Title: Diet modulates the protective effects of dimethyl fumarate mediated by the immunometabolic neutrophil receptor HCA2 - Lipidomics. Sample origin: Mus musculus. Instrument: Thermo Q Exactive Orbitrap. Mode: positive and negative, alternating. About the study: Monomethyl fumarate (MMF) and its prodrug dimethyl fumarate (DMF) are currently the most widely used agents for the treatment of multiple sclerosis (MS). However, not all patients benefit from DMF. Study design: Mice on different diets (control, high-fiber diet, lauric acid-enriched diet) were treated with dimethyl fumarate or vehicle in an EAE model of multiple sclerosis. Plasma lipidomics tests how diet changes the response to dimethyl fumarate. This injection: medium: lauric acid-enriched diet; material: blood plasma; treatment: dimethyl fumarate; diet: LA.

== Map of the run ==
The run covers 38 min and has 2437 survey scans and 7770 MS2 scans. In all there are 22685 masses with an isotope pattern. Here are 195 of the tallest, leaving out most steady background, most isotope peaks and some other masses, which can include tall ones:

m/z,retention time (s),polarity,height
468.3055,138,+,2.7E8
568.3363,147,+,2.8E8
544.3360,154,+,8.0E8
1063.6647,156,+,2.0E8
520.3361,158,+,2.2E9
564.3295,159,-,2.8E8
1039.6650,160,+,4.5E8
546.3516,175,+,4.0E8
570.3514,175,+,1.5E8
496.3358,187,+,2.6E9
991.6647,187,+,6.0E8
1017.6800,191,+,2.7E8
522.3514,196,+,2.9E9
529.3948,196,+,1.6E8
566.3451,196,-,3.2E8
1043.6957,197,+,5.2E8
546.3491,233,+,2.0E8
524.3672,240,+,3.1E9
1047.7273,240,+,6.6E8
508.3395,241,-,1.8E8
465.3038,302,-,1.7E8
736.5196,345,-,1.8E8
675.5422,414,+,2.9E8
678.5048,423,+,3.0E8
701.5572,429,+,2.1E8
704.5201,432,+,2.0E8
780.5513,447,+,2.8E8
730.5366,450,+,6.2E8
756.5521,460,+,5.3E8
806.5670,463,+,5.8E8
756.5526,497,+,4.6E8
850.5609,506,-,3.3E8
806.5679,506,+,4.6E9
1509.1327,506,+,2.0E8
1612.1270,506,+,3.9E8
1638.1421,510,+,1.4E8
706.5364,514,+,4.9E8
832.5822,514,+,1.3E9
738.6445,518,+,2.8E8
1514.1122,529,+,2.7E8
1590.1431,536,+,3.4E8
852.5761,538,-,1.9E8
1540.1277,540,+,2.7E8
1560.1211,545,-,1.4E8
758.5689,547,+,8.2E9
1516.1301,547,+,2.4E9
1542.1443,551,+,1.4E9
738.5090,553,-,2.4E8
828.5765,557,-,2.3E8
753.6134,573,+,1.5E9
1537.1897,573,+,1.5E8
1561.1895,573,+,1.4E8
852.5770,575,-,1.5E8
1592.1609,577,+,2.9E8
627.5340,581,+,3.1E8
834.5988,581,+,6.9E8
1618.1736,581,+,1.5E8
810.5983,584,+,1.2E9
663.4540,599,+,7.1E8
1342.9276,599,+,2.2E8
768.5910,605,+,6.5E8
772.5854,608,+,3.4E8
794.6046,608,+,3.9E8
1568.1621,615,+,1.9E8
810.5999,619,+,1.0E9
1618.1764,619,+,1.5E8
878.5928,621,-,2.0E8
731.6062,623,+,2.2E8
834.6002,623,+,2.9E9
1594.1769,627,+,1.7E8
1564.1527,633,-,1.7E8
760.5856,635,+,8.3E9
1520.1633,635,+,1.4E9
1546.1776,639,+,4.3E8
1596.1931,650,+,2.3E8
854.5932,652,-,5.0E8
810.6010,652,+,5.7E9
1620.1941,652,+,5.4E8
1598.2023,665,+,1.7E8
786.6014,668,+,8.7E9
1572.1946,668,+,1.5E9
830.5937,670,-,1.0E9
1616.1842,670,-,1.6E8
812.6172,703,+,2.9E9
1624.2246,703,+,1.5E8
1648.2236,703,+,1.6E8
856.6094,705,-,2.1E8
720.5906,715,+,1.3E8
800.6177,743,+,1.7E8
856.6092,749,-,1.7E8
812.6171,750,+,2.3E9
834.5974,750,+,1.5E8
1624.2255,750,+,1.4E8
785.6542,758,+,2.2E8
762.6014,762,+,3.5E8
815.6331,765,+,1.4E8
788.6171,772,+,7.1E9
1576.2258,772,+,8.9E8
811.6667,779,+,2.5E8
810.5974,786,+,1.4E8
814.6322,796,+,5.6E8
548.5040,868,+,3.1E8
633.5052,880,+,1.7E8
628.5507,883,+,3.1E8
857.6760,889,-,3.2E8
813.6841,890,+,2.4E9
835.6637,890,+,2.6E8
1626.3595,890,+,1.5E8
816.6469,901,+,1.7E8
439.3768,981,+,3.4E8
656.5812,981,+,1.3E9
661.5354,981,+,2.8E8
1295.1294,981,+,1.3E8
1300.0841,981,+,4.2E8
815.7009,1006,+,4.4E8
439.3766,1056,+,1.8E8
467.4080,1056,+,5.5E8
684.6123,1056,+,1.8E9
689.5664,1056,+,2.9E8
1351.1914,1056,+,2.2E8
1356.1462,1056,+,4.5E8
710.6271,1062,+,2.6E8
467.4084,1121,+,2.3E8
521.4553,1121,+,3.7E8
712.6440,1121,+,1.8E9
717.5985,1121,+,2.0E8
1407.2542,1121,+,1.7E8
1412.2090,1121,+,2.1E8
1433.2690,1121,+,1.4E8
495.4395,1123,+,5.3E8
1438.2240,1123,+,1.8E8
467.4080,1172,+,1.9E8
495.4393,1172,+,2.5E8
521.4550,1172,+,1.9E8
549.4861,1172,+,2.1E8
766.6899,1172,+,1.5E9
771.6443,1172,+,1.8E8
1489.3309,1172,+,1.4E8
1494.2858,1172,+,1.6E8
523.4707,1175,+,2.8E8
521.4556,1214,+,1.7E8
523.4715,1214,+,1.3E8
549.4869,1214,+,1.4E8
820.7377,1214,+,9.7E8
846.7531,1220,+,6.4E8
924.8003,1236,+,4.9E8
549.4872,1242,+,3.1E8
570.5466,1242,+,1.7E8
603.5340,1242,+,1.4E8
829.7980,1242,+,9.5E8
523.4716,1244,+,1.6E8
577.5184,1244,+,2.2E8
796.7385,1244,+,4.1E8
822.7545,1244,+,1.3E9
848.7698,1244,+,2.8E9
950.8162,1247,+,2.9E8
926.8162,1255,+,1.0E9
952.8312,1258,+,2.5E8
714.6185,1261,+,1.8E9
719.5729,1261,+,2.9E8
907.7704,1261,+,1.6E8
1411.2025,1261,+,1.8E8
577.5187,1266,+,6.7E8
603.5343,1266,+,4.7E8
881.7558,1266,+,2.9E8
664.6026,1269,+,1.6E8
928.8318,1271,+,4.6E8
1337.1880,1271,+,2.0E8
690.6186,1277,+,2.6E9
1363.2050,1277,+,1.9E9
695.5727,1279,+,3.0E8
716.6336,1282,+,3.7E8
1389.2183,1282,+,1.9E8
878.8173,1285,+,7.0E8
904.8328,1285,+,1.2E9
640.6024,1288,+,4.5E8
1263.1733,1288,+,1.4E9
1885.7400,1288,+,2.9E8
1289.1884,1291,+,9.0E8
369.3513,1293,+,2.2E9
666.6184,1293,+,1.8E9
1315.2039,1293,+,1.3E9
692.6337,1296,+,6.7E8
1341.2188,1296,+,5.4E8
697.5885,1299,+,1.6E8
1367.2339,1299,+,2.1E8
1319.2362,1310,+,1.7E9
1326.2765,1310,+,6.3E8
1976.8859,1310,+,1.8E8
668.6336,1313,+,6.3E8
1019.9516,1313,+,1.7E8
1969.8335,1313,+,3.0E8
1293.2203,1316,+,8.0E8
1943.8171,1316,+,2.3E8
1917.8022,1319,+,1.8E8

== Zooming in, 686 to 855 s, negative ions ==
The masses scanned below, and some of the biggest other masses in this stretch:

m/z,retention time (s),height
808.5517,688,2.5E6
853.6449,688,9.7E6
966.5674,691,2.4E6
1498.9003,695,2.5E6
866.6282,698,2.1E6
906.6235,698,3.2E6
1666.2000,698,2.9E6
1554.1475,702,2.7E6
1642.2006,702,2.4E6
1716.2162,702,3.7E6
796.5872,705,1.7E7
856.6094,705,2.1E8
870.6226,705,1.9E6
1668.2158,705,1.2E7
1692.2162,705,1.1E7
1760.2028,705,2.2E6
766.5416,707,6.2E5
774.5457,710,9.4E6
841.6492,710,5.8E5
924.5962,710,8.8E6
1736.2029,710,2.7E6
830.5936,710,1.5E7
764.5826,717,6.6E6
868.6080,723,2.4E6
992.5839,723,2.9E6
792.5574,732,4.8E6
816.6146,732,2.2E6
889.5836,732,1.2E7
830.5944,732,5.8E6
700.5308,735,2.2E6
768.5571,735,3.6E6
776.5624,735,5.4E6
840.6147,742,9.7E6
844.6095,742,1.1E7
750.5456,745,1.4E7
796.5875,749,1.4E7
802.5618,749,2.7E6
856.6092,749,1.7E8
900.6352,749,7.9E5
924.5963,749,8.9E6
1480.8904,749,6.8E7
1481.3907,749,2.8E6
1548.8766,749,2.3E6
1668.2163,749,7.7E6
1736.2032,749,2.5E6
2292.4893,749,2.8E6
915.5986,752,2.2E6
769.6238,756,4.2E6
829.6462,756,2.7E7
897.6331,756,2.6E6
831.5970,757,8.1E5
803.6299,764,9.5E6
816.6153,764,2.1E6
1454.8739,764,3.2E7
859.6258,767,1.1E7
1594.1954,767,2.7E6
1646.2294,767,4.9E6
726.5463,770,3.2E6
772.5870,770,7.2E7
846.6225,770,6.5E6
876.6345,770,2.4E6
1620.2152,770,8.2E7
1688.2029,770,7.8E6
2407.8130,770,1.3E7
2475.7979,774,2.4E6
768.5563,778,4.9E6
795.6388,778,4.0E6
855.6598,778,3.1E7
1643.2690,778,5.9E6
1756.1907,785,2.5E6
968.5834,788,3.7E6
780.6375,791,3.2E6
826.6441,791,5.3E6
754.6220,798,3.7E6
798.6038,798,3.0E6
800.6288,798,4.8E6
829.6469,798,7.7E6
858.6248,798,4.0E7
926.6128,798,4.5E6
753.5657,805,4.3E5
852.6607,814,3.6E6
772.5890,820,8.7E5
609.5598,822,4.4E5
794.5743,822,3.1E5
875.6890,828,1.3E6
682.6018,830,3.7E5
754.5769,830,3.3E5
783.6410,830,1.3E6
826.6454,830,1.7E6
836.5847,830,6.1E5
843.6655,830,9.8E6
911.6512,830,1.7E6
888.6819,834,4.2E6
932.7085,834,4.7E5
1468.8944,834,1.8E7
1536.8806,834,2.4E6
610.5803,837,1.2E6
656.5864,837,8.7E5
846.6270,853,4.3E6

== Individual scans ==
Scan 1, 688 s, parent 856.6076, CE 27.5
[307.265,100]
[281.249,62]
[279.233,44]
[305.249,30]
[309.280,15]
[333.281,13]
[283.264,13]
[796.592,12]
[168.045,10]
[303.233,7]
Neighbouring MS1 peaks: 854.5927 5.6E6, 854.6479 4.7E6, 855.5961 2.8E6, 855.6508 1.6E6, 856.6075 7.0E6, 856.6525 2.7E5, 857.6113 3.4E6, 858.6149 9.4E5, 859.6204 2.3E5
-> phosphatidylcholine; PC 18:1_20:2; C46H86NO8P; [M+HCOO]-.
Assigned peaks: 796.592: C45H83NO8P-; 333.281: C22H37O2-; 309.280: C20H37O2-; 307.265: C20H35O2-; 305.249: C20H33O2-; 303.233: C20H31O2-; 283.264: C18H35O2-; 281.249: C18H33O2-; 279.233: C18H31O2-

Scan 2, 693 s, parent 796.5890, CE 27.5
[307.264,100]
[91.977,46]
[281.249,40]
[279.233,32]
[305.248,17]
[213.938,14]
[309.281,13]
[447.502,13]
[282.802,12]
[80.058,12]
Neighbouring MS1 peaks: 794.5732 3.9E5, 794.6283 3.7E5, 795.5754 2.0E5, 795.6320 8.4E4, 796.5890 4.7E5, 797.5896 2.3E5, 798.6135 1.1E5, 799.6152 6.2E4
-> Likely formula C45H84NO8P ([M-H]-, ion C45H83NO8P-). Estimated probability 0.96.
Assigned peaks: 309.281: C20H37O2-; 307.264: C20H35O2-; 305.248: C20H33O2-; 281.249: C18H33O2-; 279.233: C18H31O2-

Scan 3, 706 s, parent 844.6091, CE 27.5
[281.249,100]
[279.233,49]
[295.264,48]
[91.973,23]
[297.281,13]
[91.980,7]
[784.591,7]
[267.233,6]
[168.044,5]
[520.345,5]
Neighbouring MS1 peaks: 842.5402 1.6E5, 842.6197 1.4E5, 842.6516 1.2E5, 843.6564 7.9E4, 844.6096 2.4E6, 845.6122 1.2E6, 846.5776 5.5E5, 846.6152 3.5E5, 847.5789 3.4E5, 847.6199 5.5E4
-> [M+HCOO]- of PC 18:1_19:1, C45H86NO8P (rule-based lipid annotation).
Assigned peaks: 784.591: C44H83NO8P-; 520.345: C26H51NO7P-; 297.281: C19H37O2-; 295.264: C19H35O2-; 281.249: C18H33O2-; 279.233: C18H31O2-; 267.233: C17H31O2-; 168.044: C4H11NO4P-

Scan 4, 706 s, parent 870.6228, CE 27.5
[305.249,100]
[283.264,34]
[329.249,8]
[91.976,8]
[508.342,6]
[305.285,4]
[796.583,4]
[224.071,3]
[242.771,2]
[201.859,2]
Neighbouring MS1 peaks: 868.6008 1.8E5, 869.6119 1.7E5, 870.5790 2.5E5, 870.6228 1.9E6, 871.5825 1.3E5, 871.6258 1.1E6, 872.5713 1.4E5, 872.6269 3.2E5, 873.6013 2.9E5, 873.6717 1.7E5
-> Level 3: PC 18:0_20:3 | C46H86NO8P | [M+CH3COO]-.
Assigned peaks: 508.342: C25H51NO7P-; 329.249: C22H33O2-; 305.249: C20H33O2-; 283.264: C18H35O2-

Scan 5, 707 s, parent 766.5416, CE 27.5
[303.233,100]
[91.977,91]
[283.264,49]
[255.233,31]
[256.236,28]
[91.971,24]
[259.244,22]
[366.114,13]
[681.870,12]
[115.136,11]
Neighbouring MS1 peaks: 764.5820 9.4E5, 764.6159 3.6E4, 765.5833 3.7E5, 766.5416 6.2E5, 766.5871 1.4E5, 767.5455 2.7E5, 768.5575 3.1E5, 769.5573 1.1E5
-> Lipid PE 38:4 (C43H78NO8P, [M-H]-); chains and positions are not fixed. Estimated probability 0.91.
Assigned peaks: 303.233: C20H31O2-; 283.264: C18H35O2-; 259.244: C19H31-; 255.233: C16H31O2-

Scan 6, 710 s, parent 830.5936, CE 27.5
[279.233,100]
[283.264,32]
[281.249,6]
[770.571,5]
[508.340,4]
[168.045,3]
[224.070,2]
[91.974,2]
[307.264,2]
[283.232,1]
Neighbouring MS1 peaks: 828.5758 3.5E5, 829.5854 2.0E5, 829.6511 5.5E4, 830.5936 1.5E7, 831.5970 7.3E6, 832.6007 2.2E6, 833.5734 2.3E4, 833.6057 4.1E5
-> phosphatidylcholine; PC 18:0_18:2; C44H84NO8P; [M+HCOO]-. Chain lengths come from the fragments; sn-positions and double-bond positions are open.
Assigned peaks: 770.571: C43H81NO8P-; 283.264: C18H35O2-; 281.249: C18H33O2-; 279.233: C18H31O2-

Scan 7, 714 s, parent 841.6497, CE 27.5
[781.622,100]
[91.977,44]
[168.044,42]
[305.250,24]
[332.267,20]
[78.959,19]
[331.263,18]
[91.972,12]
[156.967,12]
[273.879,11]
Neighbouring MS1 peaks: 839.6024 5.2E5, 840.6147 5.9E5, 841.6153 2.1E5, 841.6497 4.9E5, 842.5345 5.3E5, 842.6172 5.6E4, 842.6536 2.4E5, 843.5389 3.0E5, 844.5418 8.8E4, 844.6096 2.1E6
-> Likely formula C46H89N2O6P ([M+HCOO]-, ion C47H90N2O8P-). Estimated probability 0.85.
Assigned peaks: 781.622: C45H86N2O6P-; 305.250: C20H33O2-; 168.044: C4H11NO4P-; 78.959: O3P-

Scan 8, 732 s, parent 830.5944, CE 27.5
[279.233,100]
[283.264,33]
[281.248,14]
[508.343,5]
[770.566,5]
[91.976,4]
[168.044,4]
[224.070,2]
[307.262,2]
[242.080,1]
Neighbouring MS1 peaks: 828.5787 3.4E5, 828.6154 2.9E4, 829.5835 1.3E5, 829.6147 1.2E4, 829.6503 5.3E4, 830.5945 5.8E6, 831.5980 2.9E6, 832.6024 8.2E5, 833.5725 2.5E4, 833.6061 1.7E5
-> phosphatidylcholine; PC 36:2; C44H84NO8P; [M+HCOO]-.
Assigned peaks: 770.566: C43H81NO8P-; 508.343: C25H51NO7P-; 283.264: C18H35O2-; 281.248: C18H33O2-; 279.233: C18H31O2-

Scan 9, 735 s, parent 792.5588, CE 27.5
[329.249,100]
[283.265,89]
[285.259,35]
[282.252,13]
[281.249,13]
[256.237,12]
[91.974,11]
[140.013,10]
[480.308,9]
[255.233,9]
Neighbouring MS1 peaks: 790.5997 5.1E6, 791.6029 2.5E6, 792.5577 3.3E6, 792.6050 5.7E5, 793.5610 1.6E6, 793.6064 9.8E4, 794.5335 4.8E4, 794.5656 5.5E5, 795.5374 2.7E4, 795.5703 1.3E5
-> Lipid: PE 18:0_22:5 (C45H80NO8P, [M-H]-). Double-bond positions are not determined.
Assigned peaks: 480.308: C23H47NO7P-; 329.249: C22H33O2-; 285.259: C21H33-; 283.265: C18H35O2-; 281.249: C18H33O2-; 255.233: C16H31O2-

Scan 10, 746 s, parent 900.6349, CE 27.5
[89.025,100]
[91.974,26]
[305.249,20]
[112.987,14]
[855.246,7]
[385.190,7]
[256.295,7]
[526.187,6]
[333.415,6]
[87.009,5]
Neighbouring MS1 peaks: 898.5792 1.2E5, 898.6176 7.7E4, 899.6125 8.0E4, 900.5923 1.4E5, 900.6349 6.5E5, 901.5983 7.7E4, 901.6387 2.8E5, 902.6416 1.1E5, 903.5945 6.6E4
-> Best ion formula, uncertain: C49H91NO11P-. This ion alone may not settle the call. Estimated probability 0.73.
Assigned peaks: 305.249: C20H33O2-; 112.987: C4HO4-; 89.025: C3H5O3-; 87.009: C3H3O3-

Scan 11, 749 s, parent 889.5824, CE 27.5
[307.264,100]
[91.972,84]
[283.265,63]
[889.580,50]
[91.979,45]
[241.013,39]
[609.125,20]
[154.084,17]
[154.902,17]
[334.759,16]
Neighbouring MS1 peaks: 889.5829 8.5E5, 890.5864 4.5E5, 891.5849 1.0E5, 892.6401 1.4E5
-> Fragments are those of a phosphatidylinositol. Mass fits PI 18:0_20:2, C47H87O13P, as [M-H]-.
Assigned peaks: 889.580: C47H86O13P- (precursor); 307.264: C20H35O2-; 283.265: C18H35O2-

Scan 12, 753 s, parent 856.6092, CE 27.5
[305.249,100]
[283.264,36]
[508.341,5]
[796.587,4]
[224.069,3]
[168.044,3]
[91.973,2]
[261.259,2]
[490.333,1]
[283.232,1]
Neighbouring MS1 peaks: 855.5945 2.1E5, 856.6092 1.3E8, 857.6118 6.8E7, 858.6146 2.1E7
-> Lipid: PC 18:0_20:3 (C46H86NO8P, [M+HCOO]-).
Assigned peaks: 796.587: C45H83NO8P-; 508.341: C25H51NO7P-; 305.249: C20H33O2-; 283.264: C18H35O2-

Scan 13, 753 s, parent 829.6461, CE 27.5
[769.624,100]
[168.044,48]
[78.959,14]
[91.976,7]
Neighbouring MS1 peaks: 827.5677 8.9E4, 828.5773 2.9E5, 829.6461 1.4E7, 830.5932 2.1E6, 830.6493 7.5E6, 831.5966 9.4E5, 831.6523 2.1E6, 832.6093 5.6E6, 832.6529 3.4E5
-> Lipid SM 40:2;O2 (C45H89N2O6P, [M+HCOO]-); chains and positions are not fixed. Estimated probability 0.91.
Assigned peaks: 769.624: C44H86N2O6P-; 168.044: C4H11NO4P-; 78.959: O3P-

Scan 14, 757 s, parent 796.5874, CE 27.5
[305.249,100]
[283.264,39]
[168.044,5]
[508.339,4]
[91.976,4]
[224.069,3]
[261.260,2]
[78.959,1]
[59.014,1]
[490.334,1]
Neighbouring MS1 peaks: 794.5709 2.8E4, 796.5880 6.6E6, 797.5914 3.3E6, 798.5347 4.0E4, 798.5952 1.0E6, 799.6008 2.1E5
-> Likely formula C45H84NO8P ([M-H]-, ion C45H83NO8P-). Estimated probability 1.00.
Assigned peaks: 508.339: C25H51NO7P-; 305.249: C20H33O2-; 283.264: C18H35O2-; 168.044: C4H11NO4P-
Candidates for C45H84NO8P [M-H]-, with the chance of each: CCCCCCCCC=CCC=CCC=CCCCC(=O)OC(COC(=O)CCCCCCCCCCCCCCCCC)COP(=O)(O)OCCN(C)C (0.22); CCCCCCCCC=CCC=CCC=CCCCC(=O)OCC(COP(=O)(O)OCCN(C)C)OC(=O)CCCCCCCCCCCCCCCCC (0.06); not listed (0.72)

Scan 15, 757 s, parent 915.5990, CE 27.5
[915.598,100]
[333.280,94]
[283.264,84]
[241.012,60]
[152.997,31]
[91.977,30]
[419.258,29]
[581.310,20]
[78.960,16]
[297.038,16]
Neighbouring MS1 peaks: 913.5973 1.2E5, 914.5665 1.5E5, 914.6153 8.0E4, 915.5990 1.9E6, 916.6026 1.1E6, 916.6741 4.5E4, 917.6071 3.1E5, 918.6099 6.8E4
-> Lipid: PI 18:0_22:3 (C49H89O13P, [M-H]-).
Assigned peaks: 915.598: C49H88O13P- (precursor); 581.310: C27H50O11P-; 333.280: C22H37O2-; 283.264: C18H35O2-; 241.012: C6H10O8P-; 152.997: C3H6O5P-; 78.960: O3P-

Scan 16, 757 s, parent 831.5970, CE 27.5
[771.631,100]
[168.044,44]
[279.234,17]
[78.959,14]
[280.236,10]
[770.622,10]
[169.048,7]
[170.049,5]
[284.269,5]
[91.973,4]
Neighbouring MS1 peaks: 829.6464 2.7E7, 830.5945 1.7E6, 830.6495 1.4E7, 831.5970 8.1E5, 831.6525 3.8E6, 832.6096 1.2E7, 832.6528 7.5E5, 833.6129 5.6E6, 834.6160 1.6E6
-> Best ion formula, uncertain: C45H85NO10P-. What was isolated is the M+1 isotope of that ion. The spectrum may be mixed.

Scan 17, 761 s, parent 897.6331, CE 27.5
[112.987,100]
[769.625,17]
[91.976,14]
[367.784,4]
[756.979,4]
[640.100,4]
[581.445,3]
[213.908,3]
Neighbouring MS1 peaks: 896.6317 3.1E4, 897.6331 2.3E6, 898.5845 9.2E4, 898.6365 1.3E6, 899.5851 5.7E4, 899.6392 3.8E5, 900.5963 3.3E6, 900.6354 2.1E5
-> Elutes with scan 13, and together they fit one molecule, C45H89N2O6P, as [M+HCOO]- there and [M+HCOO+HCOONa]- here. The ion is then C47H91N2NaO10P-.

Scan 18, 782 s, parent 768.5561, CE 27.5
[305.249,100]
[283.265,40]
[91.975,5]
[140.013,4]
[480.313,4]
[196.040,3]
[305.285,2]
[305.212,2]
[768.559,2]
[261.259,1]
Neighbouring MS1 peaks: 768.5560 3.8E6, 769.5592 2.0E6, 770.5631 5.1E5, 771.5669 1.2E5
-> The fragments point to phosphatidylethanolamine: PE 18:0_20:3, C43H80NO8P, [M-H]-.
Assigned peaks: 768.559: C43H79NO8P- (precursor); 305.249: C20H33O2-; 283.265: C18H35O2-

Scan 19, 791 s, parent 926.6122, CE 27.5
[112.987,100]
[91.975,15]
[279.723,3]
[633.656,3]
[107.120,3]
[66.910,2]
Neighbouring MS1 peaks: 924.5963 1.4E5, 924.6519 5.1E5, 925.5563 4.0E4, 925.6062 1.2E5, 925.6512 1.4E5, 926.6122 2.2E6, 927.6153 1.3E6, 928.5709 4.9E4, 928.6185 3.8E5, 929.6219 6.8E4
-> Ion formula C48H90NNaO12P-; adduct and structure open. This ion alone may not settle the call. Estimated probability 0.98.

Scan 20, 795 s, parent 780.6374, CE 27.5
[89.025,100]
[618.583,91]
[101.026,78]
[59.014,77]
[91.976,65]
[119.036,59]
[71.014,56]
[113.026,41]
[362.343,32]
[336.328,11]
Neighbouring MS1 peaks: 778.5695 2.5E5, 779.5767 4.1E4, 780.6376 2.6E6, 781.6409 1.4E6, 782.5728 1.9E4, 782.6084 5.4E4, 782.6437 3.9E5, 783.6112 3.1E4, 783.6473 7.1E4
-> Likely formula C46H87NO8 ([M-H]-, ion C46H86NO8-). Estimated probability 0.97.
Assigned peaks: 618.583: C40H76NO3-; 362.343: C24H44NO-; 336.328: C22H42NO-; 119.036: C4H7O4-; 113.026: C5H5O3-; 101.026: C4H5O3-; 89.025: C3H5O3-; 71.014: C3H3O2-; 59.014: C2H3O2-

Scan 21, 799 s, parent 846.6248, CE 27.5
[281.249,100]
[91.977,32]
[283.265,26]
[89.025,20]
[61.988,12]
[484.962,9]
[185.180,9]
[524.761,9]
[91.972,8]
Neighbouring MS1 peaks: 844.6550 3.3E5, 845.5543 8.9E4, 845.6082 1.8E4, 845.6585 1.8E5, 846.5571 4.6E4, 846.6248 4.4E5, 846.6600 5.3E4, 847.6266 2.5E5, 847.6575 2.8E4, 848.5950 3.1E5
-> Ion formula C46H89NO10P-; adduct and structure open. Estimated probability 0.97.
Assigned peaks: 283.265: C18H35O2-; 281.249: C18H33O2-; 89.025: C3H5O3-

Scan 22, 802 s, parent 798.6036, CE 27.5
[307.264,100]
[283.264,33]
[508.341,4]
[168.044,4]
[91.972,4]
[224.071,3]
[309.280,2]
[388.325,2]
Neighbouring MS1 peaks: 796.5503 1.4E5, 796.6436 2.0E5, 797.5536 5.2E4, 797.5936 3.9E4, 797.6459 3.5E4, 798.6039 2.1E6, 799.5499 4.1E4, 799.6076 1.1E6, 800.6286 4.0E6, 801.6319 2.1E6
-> Likely formula C45H86NO8P ([M-H]-, ion C45H85NO8P-). Estimated probability 0.95. Class: Glycerophospholipids.
Assigned peaks: 508.341: C25H51NO7P-; 307.264: C20H35O2-; 283.264: C18H35O2-
Candidates for C45H86NO8P [M-H]-, with the chance of each: CCCCCC=CCC=CCCCCCCCCCC(=O)OC(COC(=O)CCCCCCCCCCCCCCCCC)COP(=O)(O)OCCN(C)C (0.18); CCCCCC=CCC=CCCCCCCCCCC(=O)OCC(COP(=O)(O)OCCN(C)C)OC(=O)CCCCCCCCCCCCCCCCC (0.11); not listed (0.71)

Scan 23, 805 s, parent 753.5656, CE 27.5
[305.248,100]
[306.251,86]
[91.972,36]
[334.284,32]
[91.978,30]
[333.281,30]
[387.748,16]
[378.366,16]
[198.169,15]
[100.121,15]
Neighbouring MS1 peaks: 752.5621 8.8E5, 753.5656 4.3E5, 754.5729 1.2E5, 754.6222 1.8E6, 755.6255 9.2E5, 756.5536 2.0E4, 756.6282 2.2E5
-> Likely the lipid PE O-38:4 (C43H80NO7P, [M-H]-). What was isolated is the M+1 isotope of that ion. Estimated probability 0.75.

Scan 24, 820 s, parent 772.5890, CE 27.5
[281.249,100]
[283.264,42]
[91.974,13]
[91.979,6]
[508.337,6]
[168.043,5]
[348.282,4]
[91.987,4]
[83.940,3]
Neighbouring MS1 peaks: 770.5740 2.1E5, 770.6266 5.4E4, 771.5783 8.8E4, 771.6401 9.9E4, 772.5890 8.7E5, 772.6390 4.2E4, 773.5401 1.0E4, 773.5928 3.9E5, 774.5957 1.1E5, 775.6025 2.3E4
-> Likely formula C43H84NO8P ([M-H]-, ion C43H83NO8P-). Estimated probability 0.97.
Assigned peaks: 283.264: C18H35O2-; 281.249: C18H33O2-; 168.043: C4H11NO4P-
Candidates for C43H84NO8P [M-H]-, with the chance of each: PE-NMe2(18:1(11Z)/18:0), CCCCCCC=CCCCCCCCCCC(=O)OCC(COP(=O)(O)OCCN(C)C)OC(=O)CCCCCCCCCCCCCCCCC (0.07); CCCCCCCCC=CCCCCCCCC(=O)OC(COC(=O)CCCCCCCCCCCCCCCCC)COP(=O)([O-])OC[N+](C)(C)C (0.04); not listed (0.89)

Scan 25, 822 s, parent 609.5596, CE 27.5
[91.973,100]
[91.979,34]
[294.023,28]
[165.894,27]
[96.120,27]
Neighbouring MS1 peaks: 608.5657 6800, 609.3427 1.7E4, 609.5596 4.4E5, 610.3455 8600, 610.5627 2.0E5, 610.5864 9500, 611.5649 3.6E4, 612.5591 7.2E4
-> Reads as inorganic or metal-containing ion. Estimated probability 0.65.

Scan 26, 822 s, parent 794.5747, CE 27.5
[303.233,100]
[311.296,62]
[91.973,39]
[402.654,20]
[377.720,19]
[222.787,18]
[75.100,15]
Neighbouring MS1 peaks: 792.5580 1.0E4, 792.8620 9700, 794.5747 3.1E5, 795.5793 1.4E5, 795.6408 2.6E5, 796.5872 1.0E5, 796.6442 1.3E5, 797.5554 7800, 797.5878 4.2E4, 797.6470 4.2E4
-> Likely the lipid PE 38:1 (C43H84NO8P, [M+Na-2H]-). This ion alone may not settle the call. Estimated probability 0.70.
Assigned peaks: 311.296: C20H39O2-

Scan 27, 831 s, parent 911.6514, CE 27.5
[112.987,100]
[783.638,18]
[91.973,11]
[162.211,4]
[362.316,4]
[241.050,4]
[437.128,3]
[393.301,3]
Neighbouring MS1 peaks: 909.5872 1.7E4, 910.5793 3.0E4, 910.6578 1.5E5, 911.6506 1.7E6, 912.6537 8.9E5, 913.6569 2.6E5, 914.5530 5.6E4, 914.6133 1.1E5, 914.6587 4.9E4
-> Best ion formula, uncertain: C48H93N2NaO10P-. This ion alone may not settle the call. Estimated probability 0.75.

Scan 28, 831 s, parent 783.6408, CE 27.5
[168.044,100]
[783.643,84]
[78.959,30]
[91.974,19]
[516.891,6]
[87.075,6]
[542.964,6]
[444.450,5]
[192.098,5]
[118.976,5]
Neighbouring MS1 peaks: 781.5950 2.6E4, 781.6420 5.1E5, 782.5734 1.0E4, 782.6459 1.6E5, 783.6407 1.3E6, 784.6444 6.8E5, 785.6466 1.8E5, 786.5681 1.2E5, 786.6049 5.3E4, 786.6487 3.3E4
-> Best ion formula, uncertain: C45H88N2O6P-. This ion alone may not settle the call. Estimated probability 0.83.
Assigned peaks: 783.643: C45H88N2O6P- (precursor); 168.044: C4H11NO4P-; 78.959: O3P-

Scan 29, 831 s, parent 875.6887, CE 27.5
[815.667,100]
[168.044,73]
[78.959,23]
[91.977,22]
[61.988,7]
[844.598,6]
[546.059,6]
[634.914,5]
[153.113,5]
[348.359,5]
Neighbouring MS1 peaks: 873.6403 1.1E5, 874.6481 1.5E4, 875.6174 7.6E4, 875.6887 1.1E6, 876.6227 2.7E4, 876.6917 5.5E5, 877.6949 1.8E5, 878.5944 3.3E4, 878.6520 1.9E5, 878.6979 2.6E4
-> Likely the lipid SM 42:1;O3 (C47H95N2O7P, [M+HCOO]-). Estimated probability 0.83.
Assigned peaks: 815.667: C46H92N2O7P-; 168.044: C4H11NO4P-; 78.959: O3P-

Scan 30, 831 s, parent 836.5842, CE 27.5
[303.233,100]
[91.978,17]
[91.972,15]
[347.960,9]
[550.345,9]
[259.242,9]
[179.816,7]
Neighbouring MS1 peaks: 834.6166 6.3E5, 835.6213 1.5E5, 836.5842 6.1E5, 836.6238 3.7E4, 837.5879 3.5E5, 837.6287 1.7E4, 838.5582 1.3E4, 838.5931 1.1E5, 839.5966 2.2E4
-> Likely formula C46H82NO7P ([M+HCOO]-, ion C47H83NO9P-). A better scan would help confirm this. Estimated probability 0.78.
Assigned peaks: 303.233: C20H31O2-; 259.242: C19H31-

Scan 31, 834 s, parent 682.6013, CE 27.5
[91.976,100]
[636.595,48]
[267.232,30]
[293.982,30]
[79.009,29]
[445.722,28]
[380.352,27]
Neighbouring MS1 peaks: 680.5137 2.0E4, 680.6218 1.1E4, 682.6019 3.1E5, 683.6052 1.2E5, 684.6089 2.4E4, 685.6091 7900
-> Best ion formula, uncertain: C41H80NO6-. Estimated probability 0.65.
Assigned peaks: 636.595: C40H78NO4-; 380.352: C24H46NO2-; 267.232: C17H31O2-

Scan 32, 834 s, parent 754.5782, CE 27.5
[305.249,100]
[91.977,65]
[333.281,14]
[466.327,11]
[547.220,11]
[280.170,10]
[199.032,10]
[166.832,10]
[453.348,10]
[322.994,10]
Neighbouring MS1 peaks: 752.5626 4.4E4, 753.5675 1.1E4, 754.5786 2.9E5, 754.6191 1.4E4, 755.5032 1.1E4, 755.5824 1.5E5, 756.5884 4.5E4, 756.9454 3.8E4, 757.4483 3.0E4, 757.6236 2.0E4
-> Likely formula C43H82NO7P ([M-H]-, ion C43H81NO7P-). A better scan would help confirm this. Estimated probability 0.75.
Assigned peaks: 333.281: C22H37O2-; 305.249: C20H33O2-

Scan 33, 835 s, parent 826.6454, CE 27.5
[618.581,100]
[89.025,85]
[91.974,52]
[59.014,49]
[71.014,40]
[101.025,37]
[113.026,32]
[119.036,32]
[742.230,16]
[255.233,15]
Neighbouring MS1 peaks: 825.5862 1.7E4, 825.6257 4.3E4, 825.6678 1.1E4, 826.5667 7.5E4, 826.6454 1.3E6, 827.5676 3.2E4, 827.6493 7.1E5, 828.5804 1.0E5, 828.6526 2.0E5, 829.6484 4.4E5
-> Best ion formula, uncertain: C47H88NO10-. This ion alone may not settle the call. Estimated probability 0.77.
Assigned peaks: 618.581: C40H76NO3-; 255.233: C16H31O2-; 119.036: C4H7O4-; 113.026: C5H5O3-; 101.025: C4H5O3-; 89.025: C3H5O3-; 71.014: C3H3O2-; 59.014: C2H3O2-

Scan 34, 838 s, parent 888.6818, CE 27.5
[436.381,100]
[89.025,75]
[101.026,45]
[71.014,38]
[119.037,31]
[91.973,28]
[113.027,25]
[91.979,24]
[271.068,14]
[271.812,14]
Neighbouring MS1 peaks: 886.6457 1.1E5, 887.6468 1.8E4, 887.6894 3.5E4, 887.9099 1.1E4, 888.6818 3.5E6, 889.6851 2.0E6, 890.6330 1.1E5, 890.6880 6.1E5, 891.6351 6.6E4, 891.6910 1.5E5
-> Best ion formula, uncertain: C49H94NO12-. A better scan would help confirm this. Estimated probability 0.70.
Assigned peaks: 436.381: C27H50NO3-; 271.068: C8H15O10-; 119.037: C4H7O4-; 101.026: C4H5O3-; 89.025: C3H5O3-; 71.014: C3H3O2-

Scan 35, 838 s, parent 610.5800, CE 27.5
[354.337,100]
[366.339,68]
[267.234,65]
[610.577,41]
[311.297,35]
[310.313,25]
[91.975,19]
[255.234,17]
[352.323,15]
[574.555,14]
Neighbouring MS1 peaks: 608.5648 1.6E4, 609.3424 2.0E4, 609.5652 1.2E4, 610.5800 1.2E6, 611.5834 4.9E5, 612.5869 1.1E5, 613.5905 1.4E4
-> Tentatively the lipid Cer 38:0;O3 (C38H77NO4, [M-H]-). This ion alone may not settle the call. Estimated probability 0.55.
Assigned peaks: 610.577: C38H76NO4- (precursor); 574.555: C38H72NO2-; 366.339: C23H44NO2-; 354.337: C22H44NO2-; 352.323: C22H42NO2-; 311.297: C20H39O2-; 310.313: C20H40NO-; 267.234: C17H31O2-; 255.234: C16H31O2-

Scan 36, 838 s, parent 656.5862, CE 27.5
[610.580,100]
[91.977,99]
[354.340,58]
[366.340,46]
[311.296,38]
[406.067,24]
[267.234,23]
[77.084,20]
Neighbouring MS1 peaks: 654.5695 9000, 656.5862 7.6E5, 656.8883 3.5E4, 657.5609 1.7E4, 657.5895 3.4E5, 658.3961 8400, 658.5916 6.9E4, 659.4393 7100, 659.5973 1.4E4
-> Appears at about the same time as scan 35, and the two masses fit one molecule, C38H77NO4, as [M-H]- there and [M+HCOO]- here. The ion is then C39H78NO6-.
Assigned peaks: 610.580: C38H76NO4-; 366.340: C23H44NO2-; 354.340: C22H44NO2-; 311.296: C20H39O2-; 267.234: C17H31O2-

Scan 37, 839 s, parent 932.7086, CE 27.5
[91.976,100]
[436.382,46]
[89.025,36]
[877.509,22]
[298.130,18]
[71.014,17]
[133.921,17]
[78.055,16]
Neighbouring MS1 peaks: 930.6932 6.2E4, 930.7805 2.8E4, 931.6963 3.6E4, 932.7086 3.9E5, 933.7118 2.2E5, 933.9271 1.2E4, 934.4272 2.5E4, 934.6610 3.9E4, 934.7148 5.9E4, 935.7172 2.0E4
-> Low-mass fragments fit 78.055 C2H8NO2-, 71.014 C3H3O2-.

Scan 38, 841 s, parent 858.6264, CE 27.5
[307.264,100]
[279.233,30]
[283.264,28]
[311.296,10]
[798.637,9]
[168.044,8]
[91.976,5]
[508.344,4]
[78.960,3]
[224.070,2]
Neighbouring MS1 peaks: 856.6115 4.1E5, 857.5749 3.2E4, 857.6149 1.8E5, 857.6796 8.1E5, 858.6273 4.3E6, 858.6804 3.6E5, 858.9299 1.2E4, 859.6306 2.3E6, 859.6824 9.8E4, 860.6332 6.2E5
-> Lipid PC 38:2 (C46H88NO8P, [M+HCOO]-); chains and positions are not fixed. Estimated probability 0.92.
Assigned peaks: 508.344: C25H51NO7P-; 311.296: C20H39O2-; 307.264: C20H35O2-; 283.264: C18H35O2-; 279.233: C18H31O2-

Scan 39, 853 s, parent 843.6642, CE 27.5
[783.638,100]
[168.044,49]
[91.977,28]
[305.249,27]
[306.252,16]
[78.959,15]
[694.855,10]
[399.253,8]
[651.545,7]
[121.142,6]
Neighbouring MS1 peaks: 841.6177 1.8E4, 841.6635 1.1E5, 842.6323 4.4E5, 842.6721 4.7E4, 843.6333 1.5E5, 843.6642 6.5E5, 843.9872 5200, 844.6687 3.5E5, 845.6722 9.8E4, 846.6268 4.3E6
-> Best ion formula, uncertain: C47H92N2O8P-. Estimated probability 0.84. Class: Sphingolipids. A better scan would help confirm this.
Assigned peaks: 783.638: C45H88N2O6P-; 78.959: O3P-

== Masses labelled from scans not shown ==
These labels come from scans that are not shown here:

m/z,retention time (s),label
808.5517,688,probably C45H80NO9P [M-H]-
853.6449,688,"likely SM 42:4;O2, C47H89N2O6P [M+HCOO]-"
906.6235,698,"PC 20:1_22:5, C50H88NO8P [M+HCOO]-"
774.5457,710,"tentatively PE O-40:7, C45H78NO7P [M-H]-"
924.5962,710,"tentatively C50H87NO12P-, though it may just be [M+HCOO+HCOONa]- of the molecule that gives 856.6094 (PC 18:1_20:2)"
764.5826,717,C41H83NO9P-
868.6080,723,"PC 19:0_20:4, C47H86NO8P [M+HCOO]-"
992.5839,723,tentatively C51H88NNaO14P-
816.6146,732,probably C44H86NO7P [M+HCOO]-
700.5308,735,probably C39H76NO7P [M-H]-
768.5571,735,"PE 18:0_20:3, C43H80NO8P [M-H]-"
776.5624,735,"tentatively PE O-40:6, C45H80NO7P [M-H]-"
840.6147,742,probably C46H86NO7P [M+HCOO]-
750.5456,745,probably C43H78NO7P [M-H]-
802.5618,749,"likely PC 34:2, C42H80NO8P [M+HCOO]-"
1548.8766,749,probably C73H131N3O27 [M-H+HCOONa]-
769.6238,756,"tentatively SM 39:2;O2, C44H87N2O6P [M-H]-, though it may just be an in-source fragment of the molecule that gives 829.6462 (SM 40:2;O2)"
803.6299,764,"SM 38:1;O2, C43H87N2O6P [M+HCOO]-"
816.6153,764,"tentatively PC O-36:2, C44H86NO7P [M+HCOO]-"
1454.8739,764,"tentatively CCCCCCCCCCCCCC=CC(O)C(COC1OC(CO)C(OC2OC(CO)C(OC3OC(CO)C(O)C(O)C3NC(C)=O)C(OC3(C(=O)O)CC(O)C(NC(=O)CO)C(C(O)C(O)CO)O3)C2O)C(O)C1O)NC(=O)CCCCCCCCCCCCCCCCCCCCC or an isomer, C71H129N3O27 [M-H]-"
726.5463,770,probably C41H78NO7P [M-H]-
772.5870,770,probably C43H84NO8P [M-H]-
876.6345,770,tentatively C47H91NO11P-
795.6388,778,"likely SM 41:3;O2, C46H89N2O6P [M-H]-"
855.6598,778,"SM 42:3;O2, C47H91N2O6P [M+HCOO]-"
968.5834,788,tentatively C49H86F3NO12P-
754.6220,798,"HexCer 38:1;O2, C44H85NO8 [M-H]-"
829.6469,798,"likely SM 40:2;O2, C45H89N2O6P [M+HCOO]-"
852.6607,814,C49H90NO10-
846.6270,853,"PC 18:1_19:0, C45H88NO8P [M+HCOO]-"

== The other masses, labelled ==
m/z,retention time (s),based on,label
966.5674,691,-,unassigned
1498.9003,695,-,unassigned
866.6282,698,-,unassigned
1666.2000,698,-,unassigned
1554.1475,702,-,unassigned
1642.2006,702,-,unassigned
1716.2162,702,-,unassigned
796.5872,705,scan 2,probably C45H84NO8P [M-H]-
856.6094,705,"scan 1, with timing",probably [M+HCOO]- of the molecule that gives 870.6226 (PC 18:0_20:3)
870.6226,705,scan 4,"PC 18:0_20:3, C46H86NO8P [M+CH3COO]-"
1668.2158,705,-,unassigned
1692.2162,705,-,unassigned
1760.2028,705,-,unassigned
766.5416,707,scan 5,"PE 38:4, C43H78NO8P [M-H]-"
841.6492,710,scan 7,probably C46H89N2O6P [M+HCOO]-
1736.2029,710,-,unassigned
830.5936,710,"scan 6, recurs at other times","PC 18:0_18:2, C44H84NO8P [M+HCOO]- (perhaps background, or a peak's tail)"
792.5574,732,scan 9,"PE 18:0_22:5, C45H80NO8P [M-H]-"
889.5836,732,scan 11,"PI 18:0_20:2, C47H87O13P [M-H]-"
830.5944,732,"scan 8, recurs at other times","PC 36:2, C44H84NO8P [M+HCOO]- (perhaps background, or a peak's tail)"
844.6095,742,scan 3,"PC 18:1_19:1, C45H86NO8P [M+HCOO]-"
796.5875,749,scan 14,probably C45H84NO8P [M-H]-
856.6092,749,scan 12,"PC 18:0_20:3, C46H86NO8P [M+HCOO]-"
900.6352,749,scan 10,tentatively C49H91NO11P-
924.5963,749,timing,probably [M+HCOO+HCOONa]- of the molecule that gives 856.6092 (PC 18:0_20:3)
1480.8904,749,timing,probably [M-H]- of the molecule that gives 1548.8766 (C73H131N3O27)
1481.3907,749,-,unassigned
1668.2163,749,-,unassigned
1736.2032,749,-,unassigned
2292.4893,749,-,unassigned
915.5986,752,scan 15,"PI 18:0_22:3, C49H89O13P [M-H]-"
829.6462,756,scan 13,"SM 40:2;O2, C45H89N2O6P [M+HCOO]-"
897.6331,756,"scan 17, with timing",probably [M+HCOO+HCOONa]- of the molecule that gives 829.6462 (SM 40:2;O2)
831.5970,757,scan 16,perhaps an isotope peak of C45H85NO10P-
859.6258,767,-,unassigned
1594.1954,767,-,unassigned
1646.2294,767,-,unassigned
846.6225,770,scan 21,C46H89NO10P-
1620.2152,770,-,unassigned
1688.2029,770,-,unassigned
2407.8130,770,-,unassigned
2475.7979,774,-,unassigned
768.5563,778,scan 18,"PE 18:0_20:3, C43H80NO8P [M-H]-"
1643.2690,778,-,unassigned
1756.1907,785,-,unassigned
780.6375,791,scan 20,probably C46H87NO8 [M-H]-
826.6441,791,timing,probably [M+HCOO]- of the molecule that gives 780.6375 (C46H87NO8)
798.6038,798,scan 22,probably C45H86NO8P [M-H]-
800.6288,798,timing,probably [M+HCOO]- of the molecule that gives 754.6220 (HexCer 38:1;O2)
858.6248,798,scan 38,"PC 38:2, C46H88NO8P [M+HCOO]-"
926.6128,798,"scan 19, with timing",probably [M+HCOO+HCOONa]- of the molecule that gives 858.6248 (PC 38:2)
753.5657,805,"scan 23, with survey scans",probably an isotope peak of 752.5624
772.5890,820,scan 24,probably C43H84NO8P [M-H]-
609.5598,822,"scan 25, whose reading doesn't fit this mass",unassigned
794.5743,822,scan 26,"likely PE 38:1, C43H84NO8P [M+Na-2H]-"
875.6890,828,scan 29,"likely SM 42:1;O3, C47H95N2O7P [M+HCOO]-"
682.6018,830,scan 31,tentatively C41H80NO6-
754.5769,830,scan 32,probably C43H82NO7P [M-H]-
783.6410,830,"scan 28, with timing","C45H88N2O6P-, probably an in-source fragment of the molecule that gives 843.6655 (tentatively C47H92N2O8P-)"
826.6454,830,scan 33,tentatively C47H88NO10-
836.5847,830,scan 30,probably C46H82NO7P [M+HCOO]-
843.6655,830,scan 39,tentatively C47H92N2O8P-
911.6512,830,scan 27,tentatively C48H93N2NaO10P-
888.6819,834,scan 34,tentatively C49H94NO12-
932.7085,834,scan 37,unassigned
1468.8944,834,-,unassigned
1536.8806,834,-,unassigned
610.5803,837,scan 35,"tentatively Cer 38:0;O3, C38H77NO4 [M-H]-"
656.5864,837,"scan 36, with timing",probably [M+HCOO]- of the molecule that gives 610.5803 (tentatively Cer 38:0;O3)

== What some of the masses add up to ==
- At 705 s, 2 masses probably come from one molecule, PC 18:0_20:3 (C46H86NO8P): 870.6226 [M+CH3COO]- and 856.6094 [M+HCOO]-.
- At 749 s, 2 masses probably come from one molecule, PC 18:0_20:3 (C46H86NO8P): 856.6092 [M+HCOO]- and 924.5963 [M+HCOO+HCOONa]-.
- At 749 s, 2 masses probably come from one molecule, C73H131N3O27: 1548.8766 [M-H+HCOONa]- and 1480.8904 [M-H]-.
- At 756 s, 2 masses probably come from one molecule, SM 40:2;O2 (C45H89N2O6P): 829.6462 [M+HCOO]- and 897.6331 [M+HCOO+HCOONa]-.
- At 791 s, 2 masses probably come from one molecule, C46H87NO8: 780.6375 [M-H]- and 826.6441 [M+HCOO]-.
- At 798 s, 2 masses probably come from one molecule, PC 38:2 (C46H88NO8P): 858.6248 [M+HCOO]- and 926.6128 [M+HCOO+HCOONa]-.
- At 798 s, 2 masses probably come from one molecule, HexCer 38:1;O2 (C44H85NO8): 754.6220 [M-H]- and 800.6288 [M+HCOO]-.
- At 837 s, 2 masses probably come from one molecule, tentatively Cer 38:0;O3 (C38H77NO4): 610.5803 [M-H]- and 656.5864 [M+HCOO]-.